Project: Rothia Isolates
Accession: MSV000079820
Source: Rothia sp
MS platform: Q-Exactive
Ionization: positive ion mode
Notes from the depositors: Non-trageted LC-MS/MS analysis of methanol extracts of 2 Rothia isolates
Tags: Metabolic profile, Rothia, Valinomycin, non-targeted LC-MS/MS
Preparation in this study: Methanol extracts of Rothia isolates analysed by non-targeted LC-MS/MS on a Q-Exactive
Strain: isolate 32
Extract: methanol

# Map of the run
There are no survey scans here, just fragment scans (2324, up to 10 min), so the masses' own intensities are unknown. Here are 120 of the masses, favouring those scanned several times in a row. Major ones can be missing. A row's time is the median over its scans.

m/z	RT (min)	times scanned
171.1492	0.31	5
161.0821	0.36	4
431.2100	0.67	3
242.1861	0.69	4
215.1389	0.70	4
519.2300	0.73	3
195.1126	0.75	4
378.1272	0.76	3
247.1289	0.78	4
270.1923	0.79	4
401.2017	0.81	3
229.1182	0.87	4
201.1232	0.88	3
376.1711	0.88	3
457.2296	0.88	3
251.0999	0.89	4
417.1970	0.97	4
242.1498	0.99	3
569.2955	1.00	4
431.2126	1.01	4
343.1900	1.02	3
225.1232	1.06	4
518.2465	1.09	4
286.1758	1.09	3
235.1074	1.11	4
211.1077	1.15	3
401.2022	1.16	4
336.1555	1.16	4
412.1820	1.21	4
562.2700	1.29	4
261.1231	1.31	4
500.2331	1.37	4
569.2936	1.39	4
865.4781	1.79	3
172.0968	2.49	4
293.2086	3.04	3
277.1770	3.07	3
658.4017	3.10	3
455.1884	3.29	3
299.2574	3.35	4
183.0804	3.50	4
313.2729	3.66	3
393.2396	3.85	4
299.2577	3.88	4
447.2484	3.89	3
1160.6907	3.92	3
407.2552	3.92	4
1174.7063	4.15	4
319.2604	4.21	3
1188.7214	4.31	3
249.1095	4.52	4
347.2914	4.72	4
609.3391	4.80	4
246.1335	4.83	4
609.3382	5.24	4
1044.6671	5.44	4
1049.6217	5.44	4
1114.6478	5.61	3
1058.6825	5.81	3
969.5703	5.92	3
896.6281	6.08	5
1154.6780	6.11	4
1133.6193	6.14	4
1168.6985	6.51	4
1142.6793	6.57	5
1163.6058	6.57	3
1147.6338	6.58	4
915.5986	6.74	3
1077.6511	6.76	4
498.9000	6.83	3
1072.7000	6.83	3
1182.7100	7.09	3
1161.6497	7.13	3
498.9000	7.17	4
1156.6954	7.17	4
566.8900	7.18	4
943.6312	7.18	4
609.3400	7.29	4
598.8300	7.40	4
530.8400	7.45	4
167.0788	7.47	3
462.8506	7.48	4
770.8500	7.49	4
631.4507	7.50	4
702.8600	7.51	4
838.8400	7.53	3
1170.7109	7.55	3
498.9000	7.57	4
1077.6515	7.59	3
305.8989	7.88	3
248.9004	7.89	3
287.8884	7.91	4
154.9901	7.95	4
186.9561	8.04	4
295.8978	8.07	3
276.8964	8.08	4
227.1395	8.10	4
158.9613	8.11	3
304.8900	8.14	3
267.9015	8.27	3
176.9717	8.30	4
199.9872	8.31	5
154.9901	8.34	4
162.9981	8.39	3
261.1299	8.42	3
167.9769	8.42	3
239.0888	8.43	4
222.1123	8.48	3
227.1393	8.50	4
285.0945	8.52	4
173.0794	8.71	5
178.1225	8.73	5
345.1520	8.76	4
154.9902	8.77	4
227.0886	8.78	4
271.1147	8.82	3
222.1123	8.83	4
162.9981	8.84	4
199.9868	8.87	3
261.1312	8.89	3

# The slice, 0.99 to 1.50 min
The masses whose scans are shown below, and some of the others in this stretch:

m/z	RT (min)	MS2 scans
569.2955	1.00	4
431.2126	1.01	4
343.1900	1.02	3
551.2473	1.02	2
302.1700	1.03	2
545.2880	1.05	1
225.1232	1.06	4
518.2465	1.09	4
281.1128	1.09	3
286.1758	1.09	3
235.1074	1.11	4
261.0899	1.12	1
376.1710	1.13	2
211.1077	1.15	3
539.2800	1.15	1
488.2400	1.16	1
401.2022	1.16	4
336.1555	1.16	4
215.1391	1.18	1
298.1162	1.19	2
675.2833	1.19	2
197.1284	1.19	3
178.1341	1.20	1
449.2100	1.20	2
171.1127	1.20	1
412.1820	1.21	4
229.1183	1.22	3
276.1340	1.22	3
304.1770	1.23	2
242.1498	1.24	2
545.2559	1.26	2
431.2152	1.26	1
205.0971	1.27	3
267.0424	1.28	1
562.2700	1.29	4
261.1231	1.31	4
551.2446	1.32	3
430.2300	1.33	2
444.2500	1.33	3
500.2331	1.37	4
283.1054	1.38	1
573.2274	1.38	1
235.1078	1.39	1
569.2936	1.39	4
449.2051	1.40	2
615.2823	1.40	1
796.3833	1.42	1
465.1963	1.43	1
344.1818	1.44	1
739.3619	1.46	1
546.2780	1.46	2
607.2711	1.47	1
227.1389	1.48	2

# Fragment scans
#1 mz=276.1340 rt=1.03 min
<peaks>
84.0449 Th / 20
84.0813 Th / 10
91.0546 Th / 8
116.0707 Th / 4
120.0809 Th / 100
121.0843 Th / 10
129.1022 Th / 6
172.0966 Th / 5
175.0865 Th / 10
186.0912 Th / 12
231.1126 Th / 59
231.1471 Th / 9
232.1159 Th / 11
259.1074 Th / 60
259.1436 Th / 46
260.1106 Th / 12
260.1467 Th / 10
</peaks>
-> The ion is C14H18N3O3+. Likely class: Carboxylic acids and derivatives.
Peaks:
  259.1074 C14H15N2O3+ loss of NH3
  231.1126 C13H15N2O2+ loss of CH3NO
  186.0912 C12H12NO+ loss of C2H6N2O2
  175.0865 C10H11N2O+
  172.0966 C8H14NO3+
  129.1022 C6H13N2O+
  120.0809 C8H10N+
  116.0707 C5H10NO2+
  91.0546 C7H7+
  84.0813 C5H10N+
  84.0449 C4H6NO+

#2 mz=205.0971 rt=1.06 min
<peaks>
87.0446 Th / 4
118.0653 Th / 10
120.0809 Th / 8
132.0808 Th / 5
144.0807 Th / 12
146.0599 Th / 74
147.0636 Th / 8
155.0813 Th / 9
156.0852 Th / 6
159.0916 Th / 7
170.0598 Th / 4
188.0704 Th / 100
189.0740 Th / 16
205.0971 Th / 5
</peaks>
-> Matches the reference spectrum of Tryptophan. Formula C11H12N2O2, ion [M+H]+, structure c1[nH]c2ccccc2c1CC(N)C(=O)O. Could also be O=C(O)CNCc1c[nH]c2ccccc12. Class: Organoheterocyclic compounds > Indoles and derivatives.
Peaks:
  205.0971 precursor
  188.0704 C11H10NO2+ loss of NH3
  170.0598 C11H8NO+ loss of H2O + NH3
  159.0916 C10H11N2+ loss of CH2O2
  146.0599 C9H8NO+ loss of C2H5NO
  144.0807 C10H10N+ loss of CH3NO2
  132.0808 C9H10N+ loss of C2H3NO2
  118.0653 C8H8N+ loss of C3H5NO2

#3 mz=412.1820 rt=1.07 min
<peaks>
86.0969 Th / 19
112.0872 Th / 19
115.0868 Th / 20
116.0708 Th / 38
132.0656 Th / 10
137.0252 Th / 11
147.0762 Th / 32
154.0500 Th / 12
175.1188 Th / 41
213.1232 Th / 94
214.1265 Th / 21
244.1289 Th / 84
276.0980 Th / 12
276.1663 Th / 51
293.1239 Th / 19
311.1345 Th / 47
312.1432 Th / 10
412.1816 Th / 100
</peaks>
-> Small ions: 154.0500 C7H8NO3+, 147.0762 C5H11N2O3+, 132.0656 C5H10NO3+, 116.0708 C5H10NO2+, 115.0868 C5H11N2O+, 112.0872 C5H10N3+, 86.0969 C5H12N+. Candidate ion formulas, none certain: C17H26N5O7+, score 0.36.

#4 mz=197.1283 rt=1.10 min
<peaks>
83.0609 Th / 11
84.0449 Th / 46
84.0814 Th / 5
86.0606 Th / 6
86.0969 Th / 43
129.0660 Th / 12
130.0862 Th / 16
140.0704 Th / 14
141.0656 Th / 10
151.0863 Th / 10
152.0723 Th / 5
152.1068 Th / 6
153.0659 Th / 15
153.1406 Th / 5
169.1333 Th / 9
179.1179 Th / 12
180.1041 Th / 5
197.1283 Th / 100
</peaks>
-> The ion is C10H17N2O2+.
Peaks:
  197.1283 precursor
  179.1179 C10H15N2O+ loss of H2O
  169.1333 C9H17N2O+ loss of CO
  153.0659 C7H9N2O2+ loss of C3H8
  152.1068 C9H14NO+ loss of CH3NO
  151.0863 C8H11N2O+ loss of C2H6O
  141.0656 C6H9N2O2+ loss of C4H8
  140.0704 C7H10NO2+ loss of C3H7N
  130.0862 C6H12NO2+ loss of C4H5N
  129.0660 C5H9N2O2+ loss of C5H8
  86.0969 C5H12N+
  86.0606 C4H8NO+
  84.0814 C5H10N+
  84.0449 C4H6NO+
  83.0609 C4H7N2+

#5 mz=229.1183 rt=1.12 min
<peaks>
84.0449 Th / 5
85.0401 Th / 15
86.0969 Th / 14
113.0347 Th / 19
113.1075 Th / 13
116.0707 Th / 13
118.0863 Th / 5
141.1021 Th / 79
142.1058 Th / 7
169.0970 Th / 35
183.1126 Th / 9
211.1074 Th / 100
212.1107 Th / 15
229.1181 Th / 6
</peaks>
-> Ion C10H17N2O4+, likely [M+H]+ of C10H16N2O4; structure open. Likely class: Carboxylic acids and derivatives.
Chance of each structure for C10H16N2O4 [M+H]+:
  CC(C)CC1NC(=O)C(CC(=O)O)NC1=O, p=0.17
  2-(5-butan-2-yl-3,6-dioxopiperazin-2-yl)acetic acid, CCC(C)C1NC(=O)C(CC(=O)O)NC1=O (in silico), p=0.04
  something else, p=0.79
Peaks:
  229.1181 precursor
  211.1074 C10H15N2O3+ loss of H2O
  183.1126 C9H15N2O2+ loss of CH2O2
  169.0970 C8H13N2O2+ loss of C2H4O2
  141.1021 C7H13N2O+ loss of C3H4O3
  118.0863 C5H12NO2+
  116.0707 C5H10NO2+
  113.1075 C6H13N2+
  113.0347 C4H5N2O2+
  86.0969 C5H12N+
  85.0401 C3H5N2O+
  84.0449 C4H6NO+

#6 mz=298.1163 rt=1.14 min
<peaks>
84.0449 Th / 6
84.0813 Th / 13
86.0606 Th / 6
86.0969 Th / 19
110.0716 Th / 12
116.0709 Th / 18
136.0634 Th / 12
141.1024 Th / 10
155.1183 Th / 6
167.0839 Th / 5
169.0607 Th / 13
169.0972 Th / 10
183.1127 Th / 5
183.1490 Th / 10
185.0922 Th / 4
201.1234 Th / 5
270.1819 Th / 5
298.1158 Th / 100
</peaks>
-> Ion formula probably C14H17N3NaO3+. Another ion of the same compound would help confirm this.
Peaks:
  298.1158 precursor
  185.0922 C8H13N2O3+
  183.1127 C9H15N2O2+
  169.0972 C8H13N2O2+
  169.0607 C7H9N2O3+
  155.1183 C8H15N2O+
  141.1024 C7H13N2O+
  136.0634 C7H8N2O+•
  116.0709 C5H10NO2+
  110.0716 C5H8N3+
  86.0969 C5H12N+
  86.0606 C4H8NO+
  84.0813 C5H10N+
  84.0449 C4H6NO+

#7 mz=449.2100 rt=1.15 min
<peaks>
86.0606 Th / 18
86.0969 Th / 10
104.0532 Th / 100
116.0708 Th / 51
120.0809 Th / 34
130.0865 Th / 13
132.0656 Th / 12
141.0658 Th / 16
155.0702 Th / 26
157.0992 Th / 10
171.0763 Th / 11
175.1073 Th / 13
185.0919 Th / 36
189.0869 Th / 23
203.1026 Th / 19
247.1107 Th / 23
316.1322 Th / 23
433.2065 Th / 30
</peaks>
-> Candidate ion formulas, none certain: C23H33N2O5S+, score 0.65. Top candidate: [M+H]+ of C23H32N2O5S. If C23H33N2O5S+: fragments: 316.1322 C21H18NO2+, 247.1107 C10H19N2O3S+, 203.1026 C8H15N2O4+, 189.0869 C7H13N2O4+, 185.0919 C8H13N2O3+, 175.1073 C7H15N2O3+, 171.0763 C7H11N2O3+, 155.0702 C8H11O3+, 141.0658 C6H9N2O2+, 132.0656 C5H10NO3+, 130.0865 C6H12NO2+, 120.0809 C8H10N+, 116.0708 C5H10NO2+, 104.0532 C4H10NS+, 86.0969 C5H12N+, 86.0606 C4H8NO+.

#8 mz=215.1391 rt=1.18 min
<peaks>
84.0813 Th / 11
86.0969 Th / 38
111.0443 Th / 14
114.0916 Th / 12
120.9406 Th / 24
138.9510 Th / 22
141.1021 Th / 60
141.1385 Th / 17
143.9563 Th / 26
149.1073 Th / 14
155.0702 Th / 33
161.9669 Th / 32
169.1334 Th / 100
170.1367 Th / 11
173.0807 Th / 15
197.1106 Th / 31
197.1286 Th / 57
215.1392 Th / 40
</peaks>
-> The ion is C10H19N2O3+.
Peaks:
  215.1392 precursor
  197.1286 C10H17N2O2+ loss of H2O
  169.1334 C9H17N2O+ loss of CH2O2
  155.0702 C8H11O3+ loss of C2H8N2
  149.1073 C9H13N2+
  141.1385 C8H17N2+ loss of C2H2O3
  141.1021 C7H13N2O+ loss of C3H6O2
  114.0916 C6H12NO+
  111.0443 C6H7O2+
  86.0969 C5H12N+
  84.0813 C5H10N+

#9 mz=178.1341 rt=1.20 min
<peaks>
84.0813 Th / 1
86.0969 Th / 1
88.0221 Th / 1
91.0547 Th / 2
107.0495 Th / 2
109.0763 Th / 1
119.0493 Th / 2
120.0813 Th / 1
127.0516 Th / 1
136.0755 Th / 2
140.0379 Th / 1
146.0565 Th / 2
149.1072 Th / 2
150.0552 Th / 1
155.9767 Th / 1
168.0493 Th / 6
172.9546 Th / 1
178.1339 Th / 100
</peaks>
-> Small ions: 149.1072 C9H13N2+, 120.0813 C8H10N+, 109.0763 C6H9N2+, 107.0495 C7H7O+, 91.0547 C7H7+, 84.0813 C5H10N+.

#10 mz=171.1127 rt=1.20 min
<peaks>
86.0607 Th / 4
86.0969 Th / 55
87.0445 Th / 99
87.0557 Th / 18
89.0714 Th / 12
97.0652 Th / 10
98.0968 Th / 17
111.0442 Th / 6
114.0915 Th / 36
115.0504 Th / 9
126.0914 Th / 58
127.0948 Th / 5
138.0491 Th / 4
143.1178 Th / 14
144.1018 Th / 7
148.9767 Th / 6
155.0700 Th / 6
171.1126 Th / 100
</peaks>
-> The ion is C8H15N2O2+.
Peaks:
  171.1126 precursor
  144.1018 C7H14NO2+ loss of HCN
  143.1178 C7H15N2O+ loss of CO
  126.0914 C7H12NO+ loss of CH3NO
  115.0504 C4H7N2O2+ loss of C4H8
  114.0915 C6H12NO+ loss of C2H3NO
  111.0442 C6H7O2+ loss of C2H8N2
  98.0968 C6H12N+ loss of C2H3NO2
  97.0652 C6H9O+ loss of C2H6N2O
  89.0714 C3H9N2O+ loss of C5H6O
  87.0557 C3H7N2O+ loss of C5H8O
  87.0445 C4H7O2+ loss of C4H8N2
  86.0969 C5H12N+ loss of C3H3NO2
  86.0607 C4H8NO+ loss of C4H7NO

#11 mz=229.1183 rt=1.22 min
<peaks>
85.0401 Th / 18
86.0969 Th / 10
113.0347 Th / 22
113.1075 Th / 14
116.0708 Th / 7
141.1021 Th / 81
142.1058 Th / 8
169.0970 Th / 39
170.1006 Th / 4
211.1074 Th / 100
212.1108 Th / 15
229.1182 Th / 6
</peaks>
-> Ion C10H17N2O4+, likely [M+H]+ of C10H16N2O4; structure open. Likely class: Carboxylic acids and derivatives.
Chance of each structure for C10H16N2O4 [M+H]+:
  CC(C)CC1NC(=O)C(CC(=O)O)NC1=O, p=0.17
  2-(5-butan-2-yl-3,6-dioxopiperazin-2-yl)acetic acid, CCC(C)C1NC(=O)C(CC(=O)O)NC1=O (in silico), p=0.04
  something else, p=0.79
Peaks:
  229.1182 precursor
  211.1074 C10H15N2O3+ loss of H2O
  169.0970 C8H13N2O2+ loss of C2H4O2
  141.1021 C7H13N2O+ loss of C3H4O3
  116.0708 C5H10NO2+
  113.1075 C6H13N2+
  113.0347 C4H5N2O2+
  86.0969 C5H12N+
  85.0401 C3H5N2O+

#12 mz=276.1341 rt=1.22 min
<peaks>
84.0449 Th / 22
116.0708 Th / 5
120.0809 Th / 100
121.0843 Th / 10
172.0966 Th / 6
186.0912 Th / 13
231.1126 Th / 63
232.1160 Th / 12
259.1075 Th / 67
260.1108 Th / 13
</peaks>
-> The ion is C14H18N3O3+. Likely class: Carboxylic acids and derivatives.
Peaks:
  259.1075 C14H15N2O3+ loss of NH3
  231.1126 C13H15N2O2+ loss of CH3NO
  186.0912 C12H12NO+ loss of C2H6N2O2
  172.0966 C8H14NO3+
  120.0809 C8H10N+
  116.0708 C5H10NO2+
  84.0449 C4H6NO+

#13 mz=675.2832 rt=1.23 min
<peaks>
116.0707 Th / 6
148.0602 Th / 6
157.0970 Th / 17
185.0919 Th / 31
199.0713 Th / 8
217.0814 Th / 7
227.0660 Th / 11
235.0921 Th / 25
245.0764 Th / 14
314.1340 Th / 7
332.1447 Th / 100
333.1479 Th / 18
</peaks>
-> Ion C27H43N6O14+, likely [M+H]+ of C27H42N6O14; structure open. Likely class: Polypeptides.
Peaks:
  332.1447 C13H22N3O7+
  314.1340 C13H20N3O6+
  245.0764 C9H13N2O6+
  235.0921 C8H15N2O6+
  227.0660 C9H11N2O5+
  217.0814 C8H13N2O5+
  199.0713 C8H11N2O4+
  185.0919 C8H13N2O3+
  157.0970 C7H13N2O2+
  148.0602 C5H10NO4+
  116.0707 C5H10NO2+

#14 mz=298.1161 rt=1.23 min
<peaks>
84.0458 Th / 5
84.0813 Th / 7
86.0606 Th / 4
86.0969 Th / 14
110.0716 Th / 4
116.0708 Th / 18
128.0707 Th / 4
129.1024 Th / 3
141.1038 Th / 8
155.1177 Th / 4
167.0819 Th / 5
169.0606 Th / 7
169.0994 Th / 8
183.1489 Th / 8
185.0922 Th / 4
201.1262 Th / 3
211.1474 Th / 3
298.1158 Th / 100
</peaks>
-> The ion is C14H17N3NaO3+. Likely class: Carboxylic acids and derivatives. Another ion of the same compound would help confirm this.
Peaks:
  298.1158 precursor
  201.1262 C12H15N3+•
  185.0922 C8H13N2O3+
  169.0606 C7H9N2O3+
  167.0819 C8H11N2O2+
  155.1177 C8H15N2O+
  129.1024 C6H13N2O+
  128.0707 C6H10NO2+
  116.0708 C5H10NO2+
  110.0716 C5H8N3+
  86.0969 C5H12N+
  86.0606 C4H8NO+
  84.0813 C5H10N+

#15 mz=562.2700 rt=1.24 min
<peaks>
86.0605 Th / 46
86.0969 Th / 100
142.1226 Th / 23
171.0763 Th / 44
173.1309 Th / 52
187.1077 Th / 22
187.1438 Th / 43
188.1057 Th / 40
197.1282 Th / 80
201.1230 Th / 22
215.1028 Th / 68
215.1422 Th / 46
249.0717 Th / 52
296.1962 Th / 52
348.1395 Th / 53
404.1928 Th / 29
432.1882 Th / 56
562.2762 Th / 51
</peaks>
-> Small ions: 171.0763 C7H11N2O3+, 142.1226 C8H16NO+, 86.0969 C5H12N+, 86.0605 C4H8NO+.

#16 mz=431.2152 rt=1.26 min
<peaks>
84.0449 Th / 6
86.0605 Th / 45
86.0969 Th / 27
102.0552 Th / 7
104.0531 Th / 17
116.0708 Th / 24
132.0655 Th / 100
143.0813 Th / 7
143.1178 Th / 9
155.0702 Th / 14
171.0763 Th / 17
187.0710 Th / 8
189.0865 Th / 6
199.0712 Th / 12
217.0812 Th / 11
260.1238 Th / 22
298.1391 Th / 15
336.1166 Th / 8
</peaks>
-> Ion C18H31N4O8+, likely [M+H]+ of C18H30N4O8; structure open.
Peaks:
  298.1391 C13H20N3O5+
  260.1238 C10H18N3O5+
  217.0812 C8H13N2O5+
  199.0712 C8H11N2O4+
  189.0865 C7H13N2O4+
  187.0710 C7H11N2O4+
  171.0763 C7H11N2O3+
  155.0702 C8H11O3+
  143.1178 C7H15N2O+
  143.0813 C6H11N2O2+
  132.0655 C5H10NO3+
  116.0708 C5H10NO2+
  102.0552 C4H8NO2+
  86.0969 C5H12N+
  86.0605 C4H8NO+
  84.0449 C4H6NO+

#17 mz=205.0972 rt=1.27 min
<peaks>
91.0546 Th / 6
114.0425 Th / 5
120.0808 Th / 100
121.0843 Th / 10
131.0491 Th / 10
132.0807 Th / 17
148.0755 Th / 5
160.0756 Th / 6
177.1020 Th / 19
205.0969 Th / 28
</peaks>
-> The ion is C11H13N2O2+. Likely class: Carboxylic acids and derivatives.
Peaks:
  205.0969 precursor
  177.1020 C10H13N2O+ loss of CO
  160.0756 C10H10NO+ loss of CH3NO
  148.0755 C9H10NO+ loss of C2H3NO
  132.0807 C9H10N+ loss of C2H3NO2
  131.0491 C9H7O+ loss of C2H6N2O
  120.0808 C8H10N+ loss of C3H3NO2
  91.0546 C7H7+

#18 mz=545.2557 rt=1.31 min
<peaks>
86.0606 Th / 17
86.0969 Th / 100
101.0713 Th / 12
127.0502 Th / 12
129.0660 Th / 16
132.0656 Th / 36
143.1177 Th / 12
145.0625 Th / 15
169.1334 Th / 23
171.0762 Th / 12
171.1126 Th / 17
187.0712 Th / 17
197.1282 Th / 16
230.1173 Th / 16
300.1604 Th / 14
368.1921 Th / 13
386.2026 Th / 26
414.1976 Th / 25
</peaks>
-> Small ions: 171.1126 C8H15N2O2+, 171.0762 C7H11N2O3+, 169.1334 C9H17N2O+, 143.1177 C7H15N2O+, 132.0656 C5H10NO3+, 129.0660 C5H9N2O2+, 127.0502 C5H7N2O2+, 101.0713 C4H9N2O+, 86.0969 C5H12N+, 86.0606 C4H8NO+.

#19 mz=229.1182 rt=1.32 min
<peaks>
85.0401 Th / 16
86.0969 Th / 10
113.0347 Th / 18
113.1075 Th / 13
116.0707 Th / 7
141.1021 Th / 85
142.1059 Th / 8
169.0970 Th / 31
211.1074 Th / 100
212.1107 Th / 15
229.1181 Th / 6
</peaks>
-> Ion C10H17N2O4+, likely [M+H]+ of C10H16N2O4; structure open. Likely class: Carboxylic acids and derivatives.
Chance of each structure for C10H16N2O4 [M+H]+:
  CC(C)CC1NC(=O)C(CC(=O)O)NC1=O, p=0.17
  2-(5-butan-2-yl-3,6-dioxopiperazin-2-yl)acetic acid, CCC(C)C1NC(=O)C(CC(=O)O)NC1=O (in silico), p=0.04
  something else, p=0.79
Peaks:
  229.1181 precursor
  211.1074 C10H15N2O3+ loss of H2O
  169.0970 C8H13N2O2+ loss of C2H4O2
  141.1021 C7H13N2O+ loss of C3H4O3
  116.0707 C5H10NO2+
  113.1075 C6H13N2+
  113.0347 C4H5N2O2+
  86.0969 C5H12N+
  85.0401 C3H5N2O+

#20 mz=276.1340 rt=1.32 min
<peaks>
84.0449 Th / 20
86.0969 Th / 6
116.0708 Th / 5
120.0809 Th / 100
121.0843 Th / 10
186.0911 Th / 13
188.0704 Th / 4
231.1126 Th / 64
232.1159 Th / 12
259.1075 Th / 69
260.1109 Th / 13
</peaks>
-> The ion is C14H18N3O3+. Likely class: Carboxylic acids and derivatives.
Peaks:
  259.1075 C14H15N2O3+ loss of NH3
  231.1126 C13H15N2O2+ loss of CH3NO
  188.0704 C11H10NO2+ loss of C3H8N2O
  186.0911 C12H12NO+ loss of C2H6N2O2
  120.0809 C8H10N+
  116.0708 C5H10NO2+
  86.0969 C5H12N+
  84.0449 C4H6NO+

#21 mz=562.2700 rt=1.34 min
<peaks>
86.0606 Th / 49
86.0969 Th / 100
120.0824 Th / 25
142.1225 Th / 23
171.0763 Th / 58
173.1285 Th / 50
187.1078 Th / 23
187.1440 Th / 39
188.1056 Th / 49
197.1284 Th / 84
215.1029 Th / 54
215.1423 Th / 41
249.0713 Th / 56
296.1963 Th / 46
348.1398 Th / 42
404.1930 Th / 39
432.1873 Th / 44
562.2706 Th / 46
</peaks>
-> Ion C23H40N5O11+, likely [M+H]+ of C23H39N5O11; structure open. Likely class: Carboxylic acids and derivatives.
Peaks:
  562.2706 precursor
  404.1930 C18H30NO9+
  348.1398 C13H22N3O8+
  296.1963 C15H26N3O3+
  249.0713 C8H13N2O7+
  215.1423 C15H19O+
  215.1029 C9H15N2O4+
  197.1284 C10H17N2O2+
  188.1056 C10H12N4+•
  187.1440 C9H19N2O2+
  187.1078 C8H15N2O3+
  173.1285 C8H17N2O2+
  171.0763 C7H11N2O3+
  142.1225 C8H16NO+
  86.0969 C5H12N+
  86.0606 C4H8NO+

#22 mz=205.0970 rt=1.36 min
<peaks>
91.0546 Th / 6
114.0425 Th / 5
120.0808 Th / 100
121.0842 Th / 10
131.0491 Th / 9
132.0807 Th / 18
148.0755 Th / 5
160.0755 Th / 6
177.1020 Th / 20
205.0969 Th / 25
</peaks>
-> The ion is C11H13N2O2+. Likely class: Carboxylic acids and derivatives.
Peaks:
  205.0969 precursor
  177.1020 C10H13N2O+ loss of CO
  160.0755 C10H10NO+ loss of CH3NO
  148.0755 C9H10NO+ loss of C2H3NO
  132.0807 C9H10N+ loss of C2H3NO2
  131.0491 C9H7O+ loss of C2H6N2O
  120.0808 C8H10N+ loss of C3H3NO2
  91.0546 C7H7+

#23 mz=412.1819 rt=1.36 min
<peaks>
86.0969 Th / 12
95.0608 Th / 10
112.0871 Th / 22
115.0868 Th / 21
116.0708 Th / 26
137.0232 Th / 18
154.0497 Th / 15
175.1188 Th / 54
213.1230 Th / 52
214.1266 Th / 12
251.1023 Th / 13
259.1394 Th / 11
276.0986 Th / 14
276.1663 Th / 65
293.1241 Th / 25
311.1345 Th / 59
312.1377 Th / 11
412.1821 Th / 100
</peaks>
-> Small ions: 154.0497 C7H8NO3+, 116.0708 C5H10NO2+, 115.0868 C5H11N2O+, 112.0871 C5H10N3+, 95.0608 C5H7N2+, 86.0969 C5H12N+. Candidate ion formulas, none certain: C17H26N5O7+, score 0.25.

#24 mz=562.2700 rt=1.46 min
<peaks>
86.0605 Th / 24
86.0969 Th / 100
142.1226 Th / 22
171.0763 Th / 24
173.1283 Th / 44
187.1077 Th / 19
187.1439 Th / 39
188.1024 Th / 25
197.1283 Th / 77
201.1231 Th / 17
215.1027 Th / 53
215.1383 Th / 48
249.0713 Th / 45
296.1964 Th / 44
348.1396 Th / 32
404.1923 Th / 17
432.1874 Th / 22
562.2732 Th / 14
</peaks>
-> Ion C23H40N5O11+, likely [M+H]+ of C23H39N5O11; structure open. Likely class: Carboxylic acids and derivatives.
Peaks:
  562.2732 precursor
  404.1923 C18H30NO9+
  348.1396 C13H22N3O8+
  296.1964 C15H26N3O3+
  249.0713 C8H13N2O7+
  215.1383 C10H19N2O3+
  215.1027 C9H15N2O4+
  201.1231 C9H17N2O3+
  197.1283 C10H17N2O2+
  188.1024 C7H14N3O3+
  187.1439 C9H19N2O2+
  187.1077 C8H15N2O3+
  173.1283 C8H17N2O2+
  171.0763 C7H11N2O3+
  142.1226 C8H16NO+
  86.0969 C5H12N+
  86.0605 C4H8NO+

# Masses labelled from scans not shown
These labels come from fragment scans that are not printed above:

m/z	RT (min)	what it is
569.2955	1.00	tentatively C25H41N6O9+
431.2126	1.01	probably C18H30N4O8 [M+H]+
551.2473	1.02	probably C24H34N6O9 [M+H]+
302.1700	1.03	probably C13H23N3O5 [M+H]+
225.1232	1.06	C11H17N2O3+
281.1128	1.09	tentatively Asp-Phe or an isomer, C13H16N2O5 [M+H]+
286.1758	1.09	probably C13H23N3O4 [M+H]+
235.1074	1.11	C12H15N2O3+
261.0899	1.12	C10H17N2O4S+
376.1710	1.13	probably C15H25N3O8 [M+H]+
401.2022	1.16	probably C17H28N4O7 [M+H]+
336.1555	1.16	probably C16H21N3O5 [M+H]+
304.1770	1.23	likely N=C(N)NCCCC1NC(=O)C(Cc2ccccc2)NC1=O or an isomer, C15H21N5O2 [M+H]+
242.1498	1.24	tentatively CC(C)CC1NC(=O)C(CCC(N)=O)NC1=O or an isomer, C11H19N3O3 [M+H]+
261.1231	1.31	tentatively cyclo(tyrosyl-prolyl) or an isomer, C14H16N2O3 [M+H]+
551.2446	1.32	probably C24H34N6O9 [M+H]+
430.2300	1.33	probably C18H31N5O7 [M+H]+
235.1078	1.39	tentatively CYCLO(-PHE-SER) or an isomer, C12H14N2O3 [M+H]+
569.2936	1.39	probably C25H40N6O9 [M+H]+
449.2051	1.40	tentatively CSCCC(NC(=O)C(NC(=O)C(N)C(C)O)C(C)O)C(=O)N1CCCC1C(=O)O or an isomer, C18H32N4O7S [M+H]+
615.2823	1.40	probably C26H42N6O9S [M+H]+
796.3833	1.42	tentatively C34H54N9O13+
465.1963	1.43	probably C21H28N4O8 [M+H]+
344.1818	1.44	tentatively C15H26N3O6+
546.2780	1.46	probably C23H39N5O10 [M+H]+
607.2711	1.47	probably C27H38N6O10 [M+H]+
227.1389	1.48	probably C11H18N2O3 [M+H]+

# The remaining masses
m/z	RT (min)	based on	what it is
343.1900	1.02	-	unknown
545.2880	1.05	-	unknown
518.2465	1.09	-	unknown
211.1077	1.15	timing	probably [M+H-H2O]+ of the molecule that gives 229.1183 (C10H16N2O4)
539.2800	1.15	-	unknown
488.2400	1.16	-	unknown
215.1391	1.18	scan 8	C10H19N2O3+
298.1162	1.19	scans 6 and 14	tentatively C14H17N3NaO3+
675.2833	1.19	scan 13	probably C27H42N6O14 [M+H]+
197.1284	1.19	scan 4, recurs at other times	C10H17N2O2+ (perhaps background, or a peak's tail)
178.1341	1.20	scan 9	unknown
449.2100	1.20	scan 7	unknown
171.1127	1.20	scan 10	C8H15N2O2+
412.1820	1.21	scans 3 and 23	unknown
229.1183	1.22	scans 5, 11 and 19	probably C10H16N2O4 [M+H]+
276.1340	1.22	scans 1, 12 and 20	C14H18N3O3+
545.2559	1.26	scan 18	unknown
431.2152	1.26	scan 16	probably C18H30N4O8 [M+H]+
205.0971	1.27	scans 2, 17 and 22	putatively Tryptophan or an isomer, C11H12N2O2 [M+H]+
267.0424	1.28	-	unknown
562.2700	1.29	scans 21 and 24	probably C23H39N5O11 [M+H]+
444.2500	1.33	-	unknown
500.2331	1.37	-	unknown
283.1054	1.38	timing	probably [M+Na]+ of the molecule that gives 261.1231 (tentatively cyclo(tyrosyl-prolyl) or an isomer)
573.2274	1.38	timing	probably [M+Na]+ of the molecule that gives 551.2446 (C24H34N6O9)
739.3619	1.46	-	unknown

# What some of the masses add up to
- At 1.22 min, 2 masses probably come from one molecule, C10H16N2O4: 229.1183 [M+H]+ and 211.1077 [M+H-H2O]+.
- At 1.31 min, 2 masses probably come from one molecule, tentatively cyclo(tyrosyl-prolyl) or an isomer (C14H16N2O3): 261.1231 [M+H]+ and 283.1054 [M+Na]+.
- At 1.32 min, 2 masses probably come from one molecule, C24H34N6O9: 551.2446 [M+H]+ and 573.2274 [M+Na]+.